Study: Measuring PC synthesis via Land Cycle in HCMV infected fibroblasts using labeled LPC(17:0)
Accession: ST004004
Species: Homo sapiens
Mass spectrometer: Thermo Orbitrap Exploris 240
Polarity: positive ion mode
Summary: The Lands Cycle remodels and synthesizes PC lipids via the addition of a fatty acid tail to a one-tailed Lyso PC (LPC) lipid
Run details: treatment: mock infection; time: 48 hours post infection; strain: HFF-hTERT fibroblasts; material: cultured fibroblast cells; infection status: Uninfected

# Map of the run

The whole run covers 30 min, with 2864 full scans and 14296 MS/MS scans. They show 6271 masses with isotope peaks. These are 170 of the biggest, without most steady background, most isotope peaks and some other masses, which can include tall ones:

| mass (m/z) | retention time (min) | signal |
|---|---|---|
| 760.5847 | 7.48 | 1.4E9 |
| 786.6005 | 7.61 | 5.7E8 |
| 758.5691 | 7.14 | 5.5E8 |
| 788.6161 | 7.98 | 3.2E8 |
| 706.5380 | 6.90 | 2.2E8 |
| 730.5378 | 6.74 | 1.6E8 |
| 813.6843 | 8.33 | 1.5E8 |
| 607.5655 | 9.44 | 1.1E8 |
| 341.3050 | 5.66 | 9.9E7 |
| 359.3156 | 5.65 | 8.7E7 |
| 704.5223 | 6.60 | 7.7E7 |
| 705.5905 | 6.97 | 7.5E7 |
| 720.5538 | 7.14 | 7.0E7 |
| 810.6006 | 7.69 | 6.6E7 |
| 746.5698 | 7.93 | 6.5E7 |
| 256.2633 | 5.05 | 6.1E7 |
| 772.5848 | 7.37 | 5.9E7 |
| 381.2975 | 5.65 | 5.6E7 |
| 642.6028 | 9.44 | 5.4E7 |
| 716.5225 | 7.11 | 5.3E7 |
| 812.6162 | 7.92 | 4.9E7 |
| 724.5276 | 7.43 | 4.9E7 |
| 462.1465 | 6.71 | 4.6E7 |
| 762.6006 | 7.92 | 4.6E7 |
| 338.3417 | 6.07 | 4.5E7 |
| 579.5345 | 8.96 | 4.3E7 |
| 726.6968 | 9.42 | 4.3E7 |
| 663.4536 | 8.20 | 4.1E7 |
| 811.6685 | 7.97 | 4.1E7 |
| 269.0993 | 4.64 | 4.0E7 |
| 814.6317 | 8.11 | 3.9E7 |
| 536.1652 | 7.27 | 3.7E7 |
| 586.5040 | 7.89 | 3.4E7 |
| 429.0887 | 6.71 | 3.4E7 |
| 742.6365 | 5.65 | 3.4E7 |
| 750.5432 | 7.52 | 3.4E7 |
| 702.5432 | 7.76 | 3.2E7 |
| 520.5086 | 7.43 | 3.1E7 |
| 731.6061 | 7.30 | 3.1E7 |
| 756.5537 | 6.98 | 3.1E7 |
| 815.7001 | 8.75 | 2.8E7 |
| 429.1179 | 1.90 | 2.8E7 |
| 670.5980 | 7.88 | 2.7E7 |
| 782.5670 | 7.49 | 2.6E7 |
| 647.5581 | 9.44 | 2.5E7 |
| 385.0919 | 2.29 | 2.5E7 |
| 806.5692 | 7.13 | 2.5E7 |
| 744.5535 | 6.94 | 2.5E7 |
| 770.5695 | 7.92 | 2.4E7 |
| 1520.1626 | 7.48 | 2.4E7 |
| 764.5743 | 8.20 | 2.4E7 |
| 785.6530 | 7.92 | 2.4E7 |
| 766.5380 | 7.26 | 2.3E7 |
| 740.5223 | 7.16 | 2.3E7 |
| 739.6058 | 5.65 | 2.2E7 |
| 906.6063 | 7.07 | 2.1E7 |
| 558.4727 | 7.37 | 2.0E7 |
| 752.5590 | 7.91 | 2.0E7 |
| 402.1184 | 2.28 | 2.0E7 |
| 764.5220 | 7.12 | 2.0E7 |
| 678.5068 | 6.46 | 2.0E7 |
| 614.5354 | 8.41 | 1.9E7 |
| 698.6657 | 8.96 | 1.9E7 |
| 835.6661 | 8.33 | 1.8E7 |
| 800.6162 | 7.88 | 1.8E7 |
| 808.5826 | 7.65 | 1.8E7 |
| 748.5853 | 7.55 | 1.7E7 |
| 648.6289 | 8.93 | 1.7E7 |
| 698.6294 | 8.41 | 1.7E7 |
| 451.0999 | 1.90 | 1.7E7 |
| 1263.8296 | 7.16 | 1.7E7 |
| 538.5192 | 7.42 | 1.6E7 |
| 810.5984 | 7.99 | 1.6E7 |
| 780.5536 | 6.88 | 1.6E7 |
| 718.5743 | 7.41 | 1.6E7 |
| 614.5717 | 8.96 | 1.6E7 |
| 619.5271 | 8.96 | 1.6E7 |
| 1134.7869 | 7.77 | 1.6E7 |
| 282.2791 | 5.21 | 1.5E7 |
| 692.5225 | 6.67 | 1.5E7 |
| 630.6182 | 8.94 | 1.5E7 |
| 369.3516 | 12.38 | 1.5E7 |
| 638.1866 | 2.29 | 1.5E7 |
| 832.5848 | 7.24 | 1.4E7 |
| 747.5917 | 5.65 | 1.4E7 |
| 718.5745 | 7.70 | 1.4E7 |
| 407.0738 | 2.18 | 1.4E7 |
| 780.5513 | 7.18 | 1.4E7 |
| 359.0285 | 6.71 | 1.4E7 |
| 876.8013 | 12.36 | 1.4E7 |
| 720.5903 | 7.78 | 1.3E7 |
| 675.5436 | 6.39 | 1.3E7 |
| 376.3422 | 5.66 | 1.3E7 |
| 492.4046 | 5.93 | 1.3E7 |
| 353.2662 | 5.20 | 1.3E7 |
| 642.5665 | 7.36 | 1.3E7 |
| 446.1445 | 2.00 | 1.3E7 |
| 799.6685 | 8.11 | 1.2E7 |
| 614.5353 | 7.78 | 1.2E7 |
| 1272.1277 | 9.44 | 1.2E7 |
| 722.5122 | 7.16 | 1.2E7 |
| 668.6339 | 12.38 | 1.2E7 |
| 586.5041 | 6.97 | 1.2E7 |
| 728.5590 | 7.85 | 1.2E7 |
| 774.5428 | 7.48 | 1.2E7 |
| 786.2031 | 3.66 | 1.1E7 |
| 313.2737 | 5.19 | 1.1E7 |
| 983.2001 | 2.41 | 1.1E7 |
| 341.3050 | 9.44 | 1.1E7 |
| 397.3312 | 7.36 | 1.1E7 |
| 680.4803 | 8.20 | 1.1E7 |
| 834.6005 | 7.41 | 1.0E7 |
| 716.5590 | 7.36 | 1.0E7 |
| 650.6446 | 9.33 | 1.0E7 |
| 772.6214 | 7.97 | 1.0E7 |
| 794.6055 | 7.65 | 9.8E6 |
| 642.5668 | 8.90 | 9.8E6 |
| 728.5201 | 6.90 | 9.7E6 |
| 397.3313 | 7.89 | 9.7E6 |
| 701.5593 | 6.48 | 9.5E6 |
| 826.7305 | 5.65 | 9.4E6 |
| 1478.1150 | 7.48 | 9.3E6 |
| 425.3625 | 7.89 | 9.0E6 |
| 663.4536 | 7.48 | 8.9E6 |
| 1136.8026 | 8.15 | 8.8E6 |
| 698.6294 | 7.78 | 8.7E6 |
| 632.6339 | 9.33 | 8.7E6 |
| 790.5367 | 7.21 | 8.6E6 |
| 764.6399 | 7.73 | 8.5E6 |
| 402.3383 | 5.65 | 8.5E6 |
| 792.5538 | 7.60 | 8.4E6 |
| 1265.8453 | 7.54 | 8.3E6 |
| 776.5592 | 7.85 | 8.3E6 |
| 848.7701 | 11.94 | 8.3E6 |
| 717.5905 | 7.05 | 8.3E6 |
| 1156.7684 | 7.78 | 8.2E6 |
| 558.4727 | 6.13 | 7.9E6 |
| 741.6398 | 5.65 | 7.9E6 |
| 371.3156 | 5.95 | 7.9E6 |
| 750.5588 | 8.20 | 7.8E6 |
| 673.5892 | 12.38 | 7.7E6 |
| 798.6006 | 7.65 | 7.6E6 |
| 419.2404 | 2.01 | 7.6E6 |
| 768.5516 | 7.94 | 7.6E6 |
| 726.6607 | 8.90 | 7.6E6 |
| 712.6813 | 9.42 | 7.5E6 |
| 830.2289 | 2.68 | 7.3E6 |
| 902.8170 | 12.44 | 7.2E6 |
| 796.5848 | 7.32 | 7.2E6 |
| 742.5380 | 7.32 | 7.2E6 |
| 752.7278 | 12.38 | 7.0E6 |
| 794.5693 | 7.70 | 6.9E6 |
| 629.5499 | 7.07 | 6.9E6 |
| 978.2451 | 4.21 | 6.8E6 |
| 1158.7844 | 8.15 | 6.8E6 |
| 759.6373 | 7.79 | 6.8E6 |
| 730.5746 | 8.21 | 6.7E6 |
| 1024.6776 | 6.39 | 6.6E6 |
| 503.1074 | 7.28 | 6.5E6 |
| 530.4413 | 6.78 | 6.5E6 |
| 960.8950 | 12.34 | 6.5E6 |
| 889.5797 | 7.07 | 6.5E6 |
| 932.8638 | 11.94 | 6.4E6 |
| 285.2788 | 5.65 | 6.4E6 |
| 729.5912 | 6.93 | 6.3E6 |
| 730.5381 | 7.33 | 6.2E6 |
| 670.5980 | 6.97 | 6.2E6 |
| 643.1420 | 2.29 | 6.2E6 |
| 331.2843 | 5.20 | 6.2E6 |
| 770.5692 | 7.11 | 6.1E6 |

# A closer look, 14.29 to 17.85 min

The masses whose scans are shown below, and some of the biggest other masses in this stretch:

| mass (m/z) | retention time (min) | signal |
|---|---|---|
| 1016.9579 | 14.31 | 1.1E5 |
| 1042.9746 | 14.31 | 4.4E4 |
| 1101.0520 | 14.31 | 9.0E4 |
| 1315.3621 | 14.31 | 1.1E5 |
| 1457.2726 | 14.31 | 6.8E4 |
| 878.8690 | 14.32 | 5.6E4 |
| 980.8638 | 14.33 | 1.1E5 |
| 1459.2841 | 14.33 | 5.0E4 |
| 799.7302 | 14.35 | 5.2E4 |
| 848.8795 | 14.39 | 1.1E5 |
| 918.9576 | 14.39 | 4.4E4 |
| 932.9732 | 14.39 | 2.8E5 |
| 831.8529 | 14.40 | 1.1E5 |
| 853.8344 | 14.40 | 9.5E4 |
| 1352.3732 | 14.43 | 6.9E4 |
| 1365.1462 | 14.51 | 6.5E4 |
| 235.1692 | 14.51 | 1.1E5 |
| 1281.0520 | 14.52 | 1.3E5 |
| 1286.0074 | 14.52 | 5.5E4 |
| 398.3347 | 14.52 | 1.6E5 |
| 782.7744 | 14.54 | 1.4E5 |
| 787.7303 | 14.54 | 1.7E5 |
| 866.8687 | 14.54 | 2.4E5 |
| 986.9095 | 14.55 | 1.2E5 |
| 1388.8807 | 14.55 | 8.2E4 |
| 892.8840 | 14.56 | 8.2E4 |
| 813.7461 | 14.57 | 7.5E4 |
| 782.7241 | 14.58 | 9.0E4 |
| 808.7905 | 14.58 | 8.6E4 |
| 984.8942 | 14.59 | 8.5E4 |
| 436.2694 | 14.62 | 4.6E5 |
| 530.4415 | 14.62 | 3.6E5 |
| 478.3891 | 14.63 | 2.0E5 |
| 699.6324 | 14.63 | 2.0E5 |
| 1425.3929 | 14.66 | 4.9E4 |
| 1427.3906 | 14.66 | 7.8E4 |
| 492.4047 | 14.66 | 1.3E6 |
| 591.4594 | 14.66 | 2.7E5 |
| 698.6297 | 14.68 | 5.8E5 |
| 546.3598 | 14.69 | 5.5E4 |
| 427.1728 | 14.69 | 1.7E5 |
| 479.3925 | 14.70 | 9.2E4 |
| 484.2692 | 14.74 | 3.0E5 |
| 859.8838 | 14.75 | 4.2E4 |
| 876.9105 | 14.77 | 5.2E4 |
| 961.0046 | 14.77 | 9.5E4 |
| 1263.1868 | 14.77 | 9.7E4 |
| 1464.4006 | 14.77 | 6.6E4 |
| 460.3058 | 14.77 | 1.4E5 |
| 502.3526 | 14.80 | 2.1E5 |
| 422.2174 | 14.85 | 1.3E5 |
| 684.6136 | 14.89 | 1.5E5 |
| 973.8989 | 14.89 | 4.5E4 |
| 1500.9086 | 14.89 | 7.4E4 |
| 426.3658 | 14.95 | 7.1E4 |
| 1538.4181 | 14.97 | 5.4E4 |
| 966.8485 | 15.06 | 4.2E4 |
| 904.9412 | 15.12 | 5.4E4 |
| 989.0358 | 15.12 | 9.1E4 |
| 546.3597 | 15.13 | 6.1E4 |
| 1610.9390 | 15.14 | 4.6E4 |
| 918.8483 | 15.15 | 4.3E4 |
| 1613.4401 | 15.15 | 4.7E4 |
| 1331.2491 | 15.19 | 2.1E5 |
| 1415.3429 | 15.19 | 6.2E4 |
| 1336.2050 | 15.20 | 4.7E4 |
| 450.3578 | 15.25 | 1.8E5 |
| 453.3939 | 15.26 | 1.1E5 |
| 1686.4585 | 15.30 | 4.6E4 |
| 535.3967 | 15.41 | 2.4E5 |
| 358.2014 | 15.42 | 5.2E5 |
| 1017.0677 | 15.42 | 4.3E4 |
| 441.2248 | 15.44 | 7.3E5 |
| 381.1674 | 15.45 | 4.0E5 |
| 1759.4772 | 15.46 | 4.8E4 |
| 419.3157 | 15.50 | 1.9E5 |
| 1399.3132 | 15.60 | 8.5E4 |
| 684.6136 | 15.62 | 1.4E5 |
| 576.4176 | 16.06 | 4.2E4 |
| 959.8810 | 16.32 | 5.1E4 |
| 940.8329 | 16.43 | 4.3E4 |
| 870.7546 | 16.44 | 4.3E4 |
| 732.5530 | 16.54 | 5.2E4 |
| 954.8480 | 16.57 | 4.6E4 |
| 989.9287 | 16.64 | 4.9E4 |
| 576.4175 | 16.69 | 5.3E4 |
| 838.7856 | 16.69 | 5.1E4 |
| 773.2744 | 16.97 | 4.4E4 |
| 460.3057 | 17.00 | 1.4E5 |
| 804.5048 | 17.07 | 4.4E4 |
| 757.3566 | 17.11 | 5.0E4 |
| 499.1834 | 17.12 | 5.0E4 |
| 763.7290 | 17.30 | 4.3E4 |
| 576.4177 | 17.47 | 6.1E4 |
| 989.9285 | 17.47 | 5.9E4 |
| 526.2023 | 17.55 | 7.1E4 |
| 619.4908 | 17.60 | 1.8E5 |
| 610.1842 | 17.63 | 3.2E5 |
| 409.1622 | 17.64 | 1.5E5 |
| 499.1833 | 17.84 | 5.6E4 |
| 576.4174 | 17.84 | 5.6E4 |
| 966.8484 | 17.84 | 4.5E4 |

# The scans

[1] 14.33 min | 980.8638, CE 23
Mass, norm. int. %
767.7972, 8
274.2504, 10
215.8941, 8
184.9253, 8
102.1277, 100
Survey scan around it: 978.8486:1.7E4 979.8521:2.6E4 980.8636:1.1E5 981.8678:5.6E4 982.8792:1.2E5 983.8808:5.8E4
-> The ion is C63H114NO6+. Estimated probability 0.93.

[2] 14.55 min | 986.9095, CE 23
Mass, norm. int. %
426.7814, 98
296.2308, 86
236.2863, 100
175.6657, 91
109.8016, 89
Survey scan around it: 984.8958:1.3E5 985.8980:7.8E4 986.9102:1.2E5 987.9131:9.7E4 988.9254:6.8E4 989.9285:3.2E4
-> Ion formula probably C63H120NO6+. Some main peaks are unassigned, so the spectrum may be mixed.

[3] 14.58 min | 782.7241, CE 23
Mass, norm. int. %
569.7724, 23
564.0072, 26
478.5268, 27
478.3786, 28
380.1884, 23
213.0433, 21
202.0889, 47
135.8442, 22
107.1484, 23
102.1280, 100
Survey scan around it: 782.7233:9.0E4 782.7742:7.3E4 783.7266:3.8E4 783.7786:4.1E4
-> The ion is C48H96NO6+. A better scan would help confirm this. Some main peaks are unassigned, so the spectrum may be mixed.

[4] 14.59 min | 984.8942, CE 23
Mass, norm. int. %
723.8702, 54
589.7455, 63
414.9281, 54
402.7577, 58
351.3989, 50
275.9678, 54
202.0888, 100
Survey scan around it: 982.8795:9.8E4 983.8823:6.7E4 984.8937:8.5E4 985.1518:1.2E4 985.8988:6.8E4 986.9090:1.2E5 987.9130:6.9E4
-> Ion formula probably C63H118NO6+. Some main peaks are unassigned, so the spectrum may be mixed.

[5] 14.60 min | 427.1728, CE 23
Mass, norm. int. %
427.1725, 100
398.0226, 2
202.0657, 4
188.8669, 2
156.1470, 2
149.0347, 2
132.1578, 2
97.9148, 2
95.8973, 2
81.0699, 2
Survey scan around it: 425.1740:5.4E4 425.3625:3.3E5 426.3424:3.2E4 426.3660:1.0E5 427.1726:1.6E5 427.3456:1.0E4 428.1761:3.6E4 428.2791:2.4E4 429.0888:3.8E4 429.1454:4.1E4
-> Ion formula probably C22H28NaO7+. Another ion of the same compound would help confirm this.

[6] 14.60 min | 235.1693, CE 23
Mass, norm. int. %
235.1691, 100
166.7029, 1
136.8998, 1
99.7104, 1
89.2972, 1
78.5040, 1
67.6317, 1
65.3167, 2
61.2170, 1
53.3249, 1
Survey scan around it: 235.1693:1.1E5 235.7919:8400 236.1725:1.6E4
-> The ion is C15H23O2+. A better scan would help confirm this.

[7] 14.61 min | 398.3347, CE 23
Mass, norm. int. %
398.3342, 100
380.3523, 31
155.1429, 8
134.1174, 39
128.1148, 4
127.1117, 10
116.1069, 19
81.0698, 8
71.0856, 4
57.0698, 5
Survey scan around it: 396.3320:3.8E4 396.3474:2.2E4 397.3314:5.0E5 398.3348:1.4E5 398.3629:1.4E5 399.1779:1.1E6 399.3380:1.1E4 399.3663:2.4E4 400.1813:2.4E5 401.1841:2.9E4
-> The ion is C24H45O4+. The selected precursor is its M+1 isotope peak.

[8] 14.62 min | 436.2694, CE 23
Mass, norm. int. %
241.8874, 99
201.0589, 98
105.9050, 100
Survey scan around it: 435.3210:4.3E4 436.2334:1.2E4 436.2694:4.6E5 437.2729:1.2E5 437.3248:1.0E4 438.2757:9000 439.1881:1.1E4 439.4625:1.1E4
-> Ion formula probably C24H38NO6+.

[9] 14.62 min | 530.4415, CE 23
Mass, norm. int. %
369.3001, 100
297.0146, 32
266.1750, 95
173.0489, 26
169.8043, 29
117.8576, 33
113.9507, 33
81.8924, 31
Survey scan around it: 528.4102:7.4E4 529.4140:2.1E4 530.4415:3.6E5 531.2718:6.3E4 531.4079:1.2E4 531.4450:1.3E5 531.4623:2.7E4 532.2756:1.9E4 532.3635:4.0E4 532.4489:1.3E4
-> Ion formula probably C30H60NO6+. Estimated probability 0.73.
Annotated peaks: 266.1750 C15H24NO3+; 369.3001 C22H41O4+

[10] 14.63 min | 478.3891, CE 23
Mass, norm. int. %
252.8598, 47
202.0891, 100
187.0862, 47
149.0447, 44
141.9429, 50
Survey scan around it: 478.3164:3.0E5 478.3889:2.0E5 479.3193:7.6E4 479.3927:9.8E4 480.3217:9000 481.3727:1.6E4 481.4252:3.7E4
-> Ion formula probably C29H52NO4+. Some main peaks are unassigned, so the spectrum may be mixed. The spectrum may be mixed.

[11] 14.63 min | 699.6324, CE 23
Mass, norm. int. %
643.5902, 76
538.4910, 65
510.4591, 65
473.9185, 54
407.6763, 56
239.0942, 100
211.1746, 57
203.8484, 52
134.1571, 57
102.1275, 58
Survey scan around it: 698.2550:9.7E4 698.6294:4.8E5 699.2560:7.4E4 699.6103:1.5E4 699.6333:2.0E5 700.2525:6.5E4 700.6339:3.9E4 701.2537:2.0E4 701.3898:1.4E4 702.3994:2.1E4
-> The ion is C42H84NO6+. The selected precursor is its M+1 isotope peak.

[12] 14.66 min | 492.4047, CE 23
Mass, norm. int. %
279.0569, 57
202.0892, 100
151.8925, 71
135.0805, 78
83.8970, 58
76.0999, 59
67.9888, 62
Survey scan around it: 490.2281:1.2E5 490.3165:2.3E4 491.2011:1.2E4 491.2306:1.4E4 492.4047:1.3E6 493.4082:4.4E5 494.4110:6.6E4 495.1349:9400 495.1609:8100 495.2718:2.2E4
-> Ion formula probably C30H54NO4+. A better scan would help confirm this. Some main peaks are unassigned, so the spectrum may be mixed.

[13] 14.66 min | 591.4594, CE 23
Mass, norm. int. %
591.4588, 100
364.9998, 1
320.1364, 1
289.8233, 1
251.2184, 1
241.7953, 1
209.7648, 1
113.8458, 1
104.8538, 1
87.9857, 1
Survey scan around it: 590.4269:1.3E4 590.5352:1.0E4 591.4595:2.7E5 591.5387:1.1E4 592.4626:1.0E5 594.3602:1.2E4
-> Ion formula probably C34H64NaO6+. A better scan would help confirm this.

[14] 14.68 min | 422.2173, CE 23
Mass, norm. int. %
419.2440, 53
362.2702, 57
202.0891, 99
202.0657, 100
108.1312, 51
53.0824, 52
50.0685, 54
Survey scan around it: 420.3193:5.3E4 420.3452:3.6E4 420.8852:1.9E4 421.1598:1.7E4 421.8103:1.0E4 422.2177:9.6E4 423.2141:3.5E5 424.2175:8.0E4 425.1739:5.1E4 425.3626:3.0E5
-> Ion formula probably C22H32NO7+. Another ion of the same compound would help confirm this. Some main peaks are unassigned, so the spectrum may be mixed.

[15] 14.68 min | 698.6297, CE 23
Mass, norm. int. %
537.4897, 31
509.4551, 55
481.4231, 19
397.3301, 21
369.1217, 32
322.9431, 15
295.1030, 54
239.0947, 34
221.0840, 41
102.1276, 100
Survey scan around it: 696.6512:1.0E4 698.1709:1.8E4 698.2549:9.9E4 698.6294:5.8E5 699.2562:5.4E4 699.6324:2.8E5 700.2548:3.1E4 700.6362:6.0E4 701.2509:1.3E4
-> The ion is C42H84NO6+.

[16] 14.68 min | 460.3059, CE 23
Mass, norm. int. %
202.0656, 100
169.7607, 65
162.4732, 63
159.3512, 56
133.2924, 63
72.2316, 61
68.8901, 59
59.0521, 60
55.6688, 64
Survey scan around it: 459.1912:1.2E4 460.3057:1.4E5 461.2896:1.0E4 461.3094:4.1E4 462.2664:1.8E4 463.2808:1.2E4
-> Ion formula probably C27H42NO5+. Some main peaks are unassigned, so the spectrum may be mixed.

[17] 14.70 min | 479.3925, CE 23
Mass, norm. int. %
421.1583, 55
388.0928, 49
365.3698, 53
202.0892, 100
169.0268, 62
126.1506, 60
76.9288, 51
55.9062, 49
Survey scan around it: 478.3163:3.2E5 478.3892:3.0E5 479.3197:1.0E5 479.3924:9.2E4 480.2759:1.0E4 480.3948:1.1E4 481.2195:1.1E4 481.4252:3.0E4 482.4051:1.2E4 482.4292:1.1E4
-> Ion formula probably C29H52NO4+. The selected precursor is its M+1 isotope peak. The spectrum may be mixed.

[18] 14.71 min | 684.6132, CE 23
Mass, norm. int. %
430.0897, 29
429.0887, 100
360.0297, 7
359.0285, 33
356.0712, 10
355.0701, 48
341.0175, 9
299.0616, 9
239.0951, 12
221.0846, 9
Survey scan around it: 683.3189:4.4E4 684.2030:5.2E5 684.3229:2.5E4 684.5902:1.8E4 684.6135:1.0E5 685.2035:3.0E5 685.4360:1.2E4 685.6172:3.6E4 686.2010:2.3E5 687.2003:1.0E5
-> Likely siloxane background ion. Estimated probability 0.95. The spectrum may be mixed.

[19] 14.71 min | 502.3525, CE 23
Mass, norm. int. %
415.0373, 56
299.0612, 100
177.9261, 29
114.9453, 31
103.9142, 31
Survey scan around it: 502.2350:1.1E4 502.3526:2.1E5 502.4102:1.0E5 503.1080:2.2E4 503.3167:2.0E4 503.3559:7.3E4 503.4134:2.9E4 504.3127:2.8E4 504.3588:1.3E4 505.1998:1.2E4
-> Likely siloxane background ion. A better scan would help confirm this. Estimated probability 0.93.

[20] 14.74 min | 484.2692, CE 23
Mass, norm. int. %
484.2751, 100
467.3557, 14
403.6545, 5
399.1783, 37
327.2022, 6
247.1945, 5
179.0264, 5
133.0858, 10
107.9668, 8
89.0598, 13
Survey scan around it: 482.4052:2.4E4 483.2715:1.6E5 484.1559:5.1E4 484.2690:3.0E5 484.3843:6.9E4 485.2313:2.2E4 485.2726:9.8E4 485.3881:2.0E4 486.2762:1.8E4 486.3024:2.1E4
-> No formula scored well. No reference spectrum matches.

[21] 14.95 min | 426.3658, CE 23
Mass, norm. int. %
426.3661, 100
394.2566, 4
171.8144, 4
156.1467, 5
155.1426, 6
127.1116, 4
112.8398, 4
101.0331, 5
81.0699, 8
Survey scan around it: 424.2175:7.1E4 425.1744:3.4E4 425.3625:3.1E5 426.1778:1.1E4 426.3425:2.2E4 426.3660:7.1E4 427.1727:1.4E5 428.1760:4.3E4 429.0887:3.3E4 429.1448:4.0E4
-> The ion is C26H49O4+. The selected precursor is its M+1 isotope peak.

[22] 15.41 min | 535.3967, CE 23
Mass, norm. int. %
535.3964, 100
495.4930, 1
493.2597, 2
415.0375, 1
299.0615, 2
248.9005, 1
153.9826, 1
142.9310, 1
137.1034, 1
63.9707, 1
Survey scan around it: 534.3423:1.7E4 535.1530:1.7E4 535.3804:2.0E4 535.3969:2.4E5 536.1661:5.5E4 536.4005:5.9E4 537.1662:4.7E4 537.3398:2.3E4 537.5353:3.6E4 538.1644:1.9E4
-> Likely siloxane background ion. A better scan would help confirm this. Estimated probability 0.93.

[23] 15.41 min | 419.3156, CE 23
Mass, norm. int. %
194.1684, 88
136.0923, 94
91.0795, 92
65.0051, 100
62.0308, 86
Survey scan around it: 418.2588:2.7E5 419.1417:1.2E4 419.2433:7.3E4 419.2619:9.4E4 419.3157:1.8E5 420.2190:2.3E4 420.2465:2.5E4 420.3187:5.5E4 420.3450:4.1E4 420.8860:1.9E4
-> Ion formula probably C26H43O4+. The spectrum may be mixed.

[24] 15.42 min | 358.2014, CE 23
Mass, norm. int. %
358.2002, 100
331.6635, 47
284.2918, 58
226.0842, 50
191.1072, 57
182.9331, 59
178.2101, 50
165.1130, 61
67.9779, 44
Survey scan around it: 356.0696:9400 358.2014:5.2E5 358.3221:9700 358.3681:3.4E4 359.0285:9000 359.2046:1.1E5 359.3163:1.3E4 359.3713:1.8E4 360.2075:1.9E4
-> Ion formula probably C21H28NO4+.

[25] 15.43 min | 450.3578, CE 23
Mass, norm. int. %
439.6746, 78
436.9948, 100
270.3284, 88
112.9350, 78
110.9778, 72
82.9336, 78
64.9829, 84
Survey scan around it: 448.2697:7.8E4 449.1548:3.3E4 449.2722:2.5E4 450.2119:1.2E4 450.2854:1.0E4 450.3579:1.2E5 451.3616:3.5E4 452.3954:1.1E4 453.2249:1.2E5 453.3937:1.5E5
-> Ion formula probably C27H48NO4+. Some main peaks are unassigned, so the spectrum may be mixed.

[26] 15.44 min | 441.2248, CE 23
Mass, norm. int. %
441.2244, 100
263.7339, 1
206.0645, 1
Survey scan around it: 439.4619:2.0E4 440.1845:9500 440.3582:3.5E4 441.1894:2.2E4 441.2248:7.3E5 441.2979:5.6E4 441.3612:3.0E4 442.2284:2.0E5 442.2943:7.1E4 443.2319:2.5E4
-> Ion formula probably C24H34NaO6+. Another ion of the same compound would help confirm this.

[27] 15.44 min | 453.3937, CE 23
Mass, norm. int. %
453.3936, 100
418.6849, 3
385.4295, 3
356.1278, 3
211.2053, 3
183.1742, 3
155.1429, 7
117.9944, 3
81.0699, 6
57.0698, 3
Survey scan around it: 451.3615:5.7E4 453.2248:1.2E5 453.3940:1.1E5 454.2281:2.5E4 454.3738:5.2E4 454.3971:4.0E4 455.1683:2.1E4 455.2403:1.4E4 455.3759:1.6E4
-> Ion formula probably C28H53O4+. Estimated probability 0.73. The spectrum may be mixed.
Ranked candidates for C28H52O4 [M+H]+: didecyl cyclohexane-1,2-dicarboxylate, CCCCCCCCCCOC(=O)C1CCCCC1C(=O)OCCCCCCCCCC: 0.20; bis(8-methylnonyl) cyclohexane-1,2-dicarboxylate, CC(C)CCCCCCCOC(=O)C1CCCCC1C(=O)OCCCCCCCC(C)C: 0.07; CCCCCCCCOC(=O)C1CCCCC1C(=O)OCCCCCCCCCC(C)C: 0.06; CCCCC(CC)COC(=O)C1CCCCC1C(=O)OCCCCCCCCCC(C)C: 0.04; other: 0.63
Annotated peaks: 57.0698 C4H9+; 81.0699 C6H9+; 155.1429 C10H19O+; 183.1742 C12H23O+; 211.2053 C14H27O+; 453.3936 C28H53O4+ (precursor)

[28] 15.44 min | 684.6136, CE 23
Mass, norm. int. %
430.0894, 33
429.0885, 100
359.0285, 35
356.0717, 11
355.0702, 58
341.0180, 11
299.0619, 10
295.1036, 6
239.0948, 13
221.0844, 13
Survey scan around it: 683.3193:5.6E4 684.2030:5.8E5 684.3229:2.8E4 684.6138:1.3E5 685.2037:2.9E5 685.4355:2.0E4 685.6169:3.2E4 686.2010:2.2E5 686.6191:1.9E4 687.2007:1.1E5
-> Likely siloxane background ion. Estimated probability 0.95. The spectrum may be mixed.

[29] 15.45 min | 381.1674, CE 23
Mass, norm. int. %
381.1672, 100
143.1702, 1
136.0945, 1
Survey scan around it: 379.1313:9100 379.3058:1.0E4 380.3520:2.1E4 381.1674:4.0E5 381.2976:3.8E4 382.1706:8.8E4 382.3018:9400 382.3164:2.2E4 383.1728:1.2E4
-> Ion formula probably C21H26NaO5+. Another ion of the same compound would help confirm this.

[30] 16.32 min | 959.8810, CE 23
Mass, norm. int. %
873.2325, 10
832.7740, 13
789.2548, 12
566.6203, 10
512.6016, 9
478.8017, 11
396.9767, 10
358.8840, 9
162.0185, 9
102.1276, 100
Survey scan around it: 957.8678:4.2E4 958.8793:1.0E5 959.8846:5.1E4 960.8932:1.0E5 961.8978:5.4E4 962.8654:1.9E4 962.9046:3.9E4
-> Ion formula probably C61H116NO6+. The selected precursor is its M+1 isotope peak. Estimated probability 0.72.

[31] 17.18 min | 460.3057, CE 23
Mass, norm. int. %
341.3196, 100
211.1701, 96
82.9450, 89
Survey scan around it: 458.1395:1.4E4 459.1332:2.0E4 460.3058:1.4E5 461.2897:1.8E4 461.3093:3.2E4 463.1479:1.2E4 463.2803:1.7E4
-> Ion formula probably C27H42NO5+. Estimated probability 0.51.
Annotated peaks: 211.1701 C13H23O2+; 341.3196 C25H41+

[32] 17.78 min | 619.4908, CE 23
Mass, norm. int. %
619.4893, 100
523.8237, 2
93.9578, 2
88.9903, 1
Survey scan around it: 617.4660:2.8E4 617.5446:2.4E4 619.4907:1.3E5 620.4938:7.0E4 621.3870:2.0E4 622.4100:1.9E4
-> The ion is C36H68NaO6+. Another ion of the same compound would help confirm this.

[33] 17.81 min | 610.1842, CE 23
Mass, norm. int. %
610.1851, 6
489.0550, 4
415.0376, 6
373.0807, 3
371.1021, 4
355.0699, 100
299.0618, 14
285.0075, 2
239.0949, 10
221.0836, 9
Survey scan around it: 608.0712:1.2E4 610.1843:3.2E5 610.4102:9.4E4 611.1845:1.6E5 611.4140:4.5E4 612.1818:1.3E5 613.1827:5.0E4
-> Likely siloxane background ion. Estimated probability 0.95.

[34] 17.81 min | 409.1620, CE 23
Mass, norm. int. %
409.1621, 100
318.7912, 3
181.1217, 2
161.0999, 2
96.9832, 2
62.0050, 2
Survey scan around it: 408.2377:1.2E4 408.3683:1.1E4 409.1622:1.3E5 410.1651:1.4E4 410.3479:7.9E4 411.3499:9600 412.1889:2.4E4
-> Ion formula probably C22H26NaO6+. Another ion of the same compound would help confirm this.

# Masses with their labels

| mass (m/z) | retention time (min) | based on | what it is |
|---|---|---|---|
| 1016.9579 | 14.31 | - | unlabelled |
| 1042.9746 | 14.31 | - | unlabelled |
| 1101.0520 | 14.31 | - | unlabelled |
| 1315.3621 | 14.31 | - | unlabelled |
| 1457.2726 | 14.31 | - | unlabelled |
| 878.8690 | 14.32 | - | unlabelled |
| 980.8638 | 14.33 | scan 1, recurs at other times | C63H114NO6+ (perhaps background, or a peak's tail) |
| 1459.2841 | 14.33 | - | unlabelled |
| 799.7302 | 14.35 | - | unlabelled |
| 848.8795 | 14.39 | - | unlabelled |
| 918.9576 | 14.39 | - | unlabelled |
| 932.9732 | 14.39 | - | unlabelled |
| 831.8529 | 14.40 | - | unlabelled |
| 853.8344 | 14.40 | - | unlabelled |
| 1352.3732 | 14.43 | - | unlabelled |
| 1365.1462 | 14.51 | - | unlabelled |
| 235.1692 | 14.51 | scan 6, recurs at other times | probably C15H23O2+ (perhaps background, or a peak's tail) |
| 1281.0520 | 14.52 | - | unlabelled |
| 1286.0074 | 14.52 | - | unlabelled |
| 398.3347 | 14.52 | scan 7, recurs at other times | perhaps an isotope peak of C24H45O4+ (perhaps background, or a peak's tail) |
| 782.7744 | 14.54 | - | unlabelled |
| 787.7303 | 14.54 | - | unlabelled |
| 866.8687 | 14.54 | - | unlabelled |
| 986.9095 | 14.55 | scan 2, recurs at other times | tentatively C63H120NO6+ (the spectrum may be mixed) (perhaps background, or a peak's tail) |
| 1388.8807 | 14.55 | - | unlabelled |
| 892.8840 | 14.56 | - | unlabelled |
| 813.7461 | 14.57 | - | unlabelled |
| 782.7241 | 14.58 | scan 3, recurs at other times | probably C48H96NO6+ (the spectrum may be mixed) (perhaps background, or a peak's tail) |
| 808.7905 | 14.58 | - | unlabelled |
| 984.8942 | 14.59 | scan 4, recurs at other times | tentatively C63H118NO6+ (the spectrum may be mixed) (perhaps background, or a peak's tail) |
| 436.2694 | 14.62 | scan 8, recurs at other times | tentatively C24H38NO6+ (perhaps background, or a peak's tail) |
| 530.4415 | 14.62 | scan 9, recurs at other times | tentatively C30H60NO6+ (perhaps background, or a peak's tail) |
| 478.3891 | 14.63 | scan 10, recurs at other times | tentatively C29H52NO4+ (the spectrum may be mixed) (perhaps background, or a peak's tail) |
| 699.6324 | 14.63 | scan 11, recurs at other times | perhaps an isotope peak of C42H84NO6+ (perhaps background, or a peak's tail) |
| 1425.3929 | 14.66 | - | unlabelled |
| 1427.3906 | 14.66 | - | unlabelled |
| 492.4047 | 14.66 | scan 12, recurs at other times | tentatively C30H54NO4+ (the spectrum may be mixed) (perhaps background, or a peak's tail) |
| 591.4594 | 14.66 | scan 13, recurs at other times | tentatively C34H64NaO6+ (perhaps background, or a peak's tail) |
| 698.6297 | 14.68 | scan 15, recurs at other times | probably C42H84NO6+ (perhaps background, or a peak's tail) |
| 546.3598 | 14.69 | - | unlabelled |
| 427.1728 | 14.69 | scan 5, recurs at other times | tentatively C22H28NaO7+ (perhaps background, or a peak's tail) |
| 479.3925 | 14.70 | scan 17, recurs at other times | perhaps an isotope peak of C29H52NO4+ (perhaps background, or a peak's tail) |
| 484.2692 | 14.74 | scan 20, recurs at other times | unlabelled (perhaps background, or a peak's tail) |
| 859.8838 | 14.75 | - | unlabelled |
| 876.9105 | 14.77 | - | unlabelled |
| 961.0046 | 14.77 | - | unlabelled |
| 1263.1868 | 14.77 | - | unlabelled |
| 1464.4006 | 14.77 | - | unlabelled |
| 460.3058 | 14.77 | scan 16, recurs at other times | tentatively C27H42NO5+ (the spectrum may be mixed) (perhaps background, or a peak's tail) |
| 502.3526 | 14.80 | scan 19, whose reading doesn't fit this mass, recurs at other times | unlabelled (perhaps background, or a peak's tail) |
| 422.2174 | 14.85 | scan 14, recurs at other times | tentatively C22H32NO7+ (the spectrum may be mixed) (perhaps background, or a peak's tail) |
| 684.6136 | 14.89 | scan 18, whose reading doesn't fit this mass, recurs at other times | unlabelled (perhaps background, or a peak's tail) |
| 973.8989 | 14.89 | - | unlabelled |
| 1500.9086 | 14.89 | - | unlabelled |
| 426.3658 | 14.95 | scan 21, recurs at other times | perhaps an isotope peak of C26H49O4+ (perhaps background, or a peak's tail) |
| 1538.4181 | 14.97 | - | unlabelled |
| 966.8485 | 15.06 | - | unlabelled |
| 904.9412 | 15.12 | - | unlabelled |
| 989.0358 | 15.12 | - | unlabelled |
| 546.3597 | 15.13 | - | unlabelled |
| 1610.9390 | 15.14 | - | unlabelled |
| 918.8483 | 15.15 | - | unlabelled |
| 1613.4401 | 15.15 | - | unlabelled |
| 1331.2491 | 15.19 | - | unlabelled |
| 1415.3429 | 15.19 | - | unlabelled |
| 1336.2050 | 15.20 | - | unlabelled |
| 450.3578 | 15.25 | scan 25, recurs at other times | tentatively C27H48NO4+ (the spectrum may be mixed) (perhaps background, or a peak's tail) |
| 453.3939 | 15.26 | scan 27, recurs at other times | tentatively C28H53O4+ (the spectrum may be mixed) (perhaps background, or a peak's tail) |
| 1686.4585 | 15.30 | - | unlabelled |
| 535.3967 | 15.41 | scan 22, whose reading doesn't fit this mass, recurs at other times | unlabelled (perhaps background, or a peak's tail) |
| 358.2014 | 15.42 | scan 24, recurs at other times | tentatively C21H28NO4+ (perhaps background, or a peak's tail) |
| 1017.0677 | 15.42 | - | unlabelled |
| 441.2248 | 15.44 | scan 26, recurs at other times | tentatively C24H34NaO6+ (perhaps background, or a peak's tail) |
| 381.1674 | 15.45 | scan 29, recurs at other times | tentatively C21H26NaO5+ (perhaps background, or a peak's tail) |
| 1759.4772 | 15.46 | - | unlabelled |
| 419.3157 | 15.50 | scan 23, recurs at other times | tentatively C26H43O4+ (the spectrum may be mixed) (perhaps background, or a peak's tail) |
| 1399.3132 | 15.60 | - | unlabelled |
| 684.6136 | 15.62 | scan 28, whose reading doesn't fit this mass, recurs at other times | unlabelled (perhaps background, or a peak's tail) |
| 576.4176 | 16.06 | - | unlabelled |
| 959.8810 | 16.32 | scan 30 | perhaps an isotope peak of C61H116NO6+ |
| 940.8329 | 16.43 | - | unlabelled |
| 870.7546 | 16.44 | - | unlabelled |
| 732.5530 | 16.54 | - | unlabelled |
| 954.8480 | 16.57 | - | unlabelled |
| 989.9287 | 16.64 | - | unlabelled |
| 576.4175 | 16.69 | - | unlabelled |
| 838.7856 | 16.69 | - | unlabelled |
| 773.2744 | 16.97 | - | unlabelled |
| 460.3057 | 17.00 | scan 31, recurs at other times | tentatively C27H42NO5+ (perhaps background, or a peak's tail) |
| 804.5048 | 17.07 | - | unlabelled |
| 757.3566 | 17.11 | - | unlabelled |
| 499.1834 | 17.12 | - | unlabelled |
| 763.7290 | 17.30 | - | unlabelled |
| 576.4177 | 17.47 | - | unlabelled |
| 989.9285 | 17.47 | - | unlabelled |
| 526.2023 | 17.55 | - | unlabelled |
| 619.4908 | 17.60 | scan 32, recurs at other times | probably C36H68NaO6+ (perhaps background, or a peak's tail) |
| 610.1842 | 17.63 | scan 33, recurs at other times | probably a siloxane background ion (perhaps background, or a peak's tail) |
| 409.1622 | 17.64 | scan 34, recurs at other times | tentatively C22H26NaO6+ (perhaps background, or a peak's tail) |
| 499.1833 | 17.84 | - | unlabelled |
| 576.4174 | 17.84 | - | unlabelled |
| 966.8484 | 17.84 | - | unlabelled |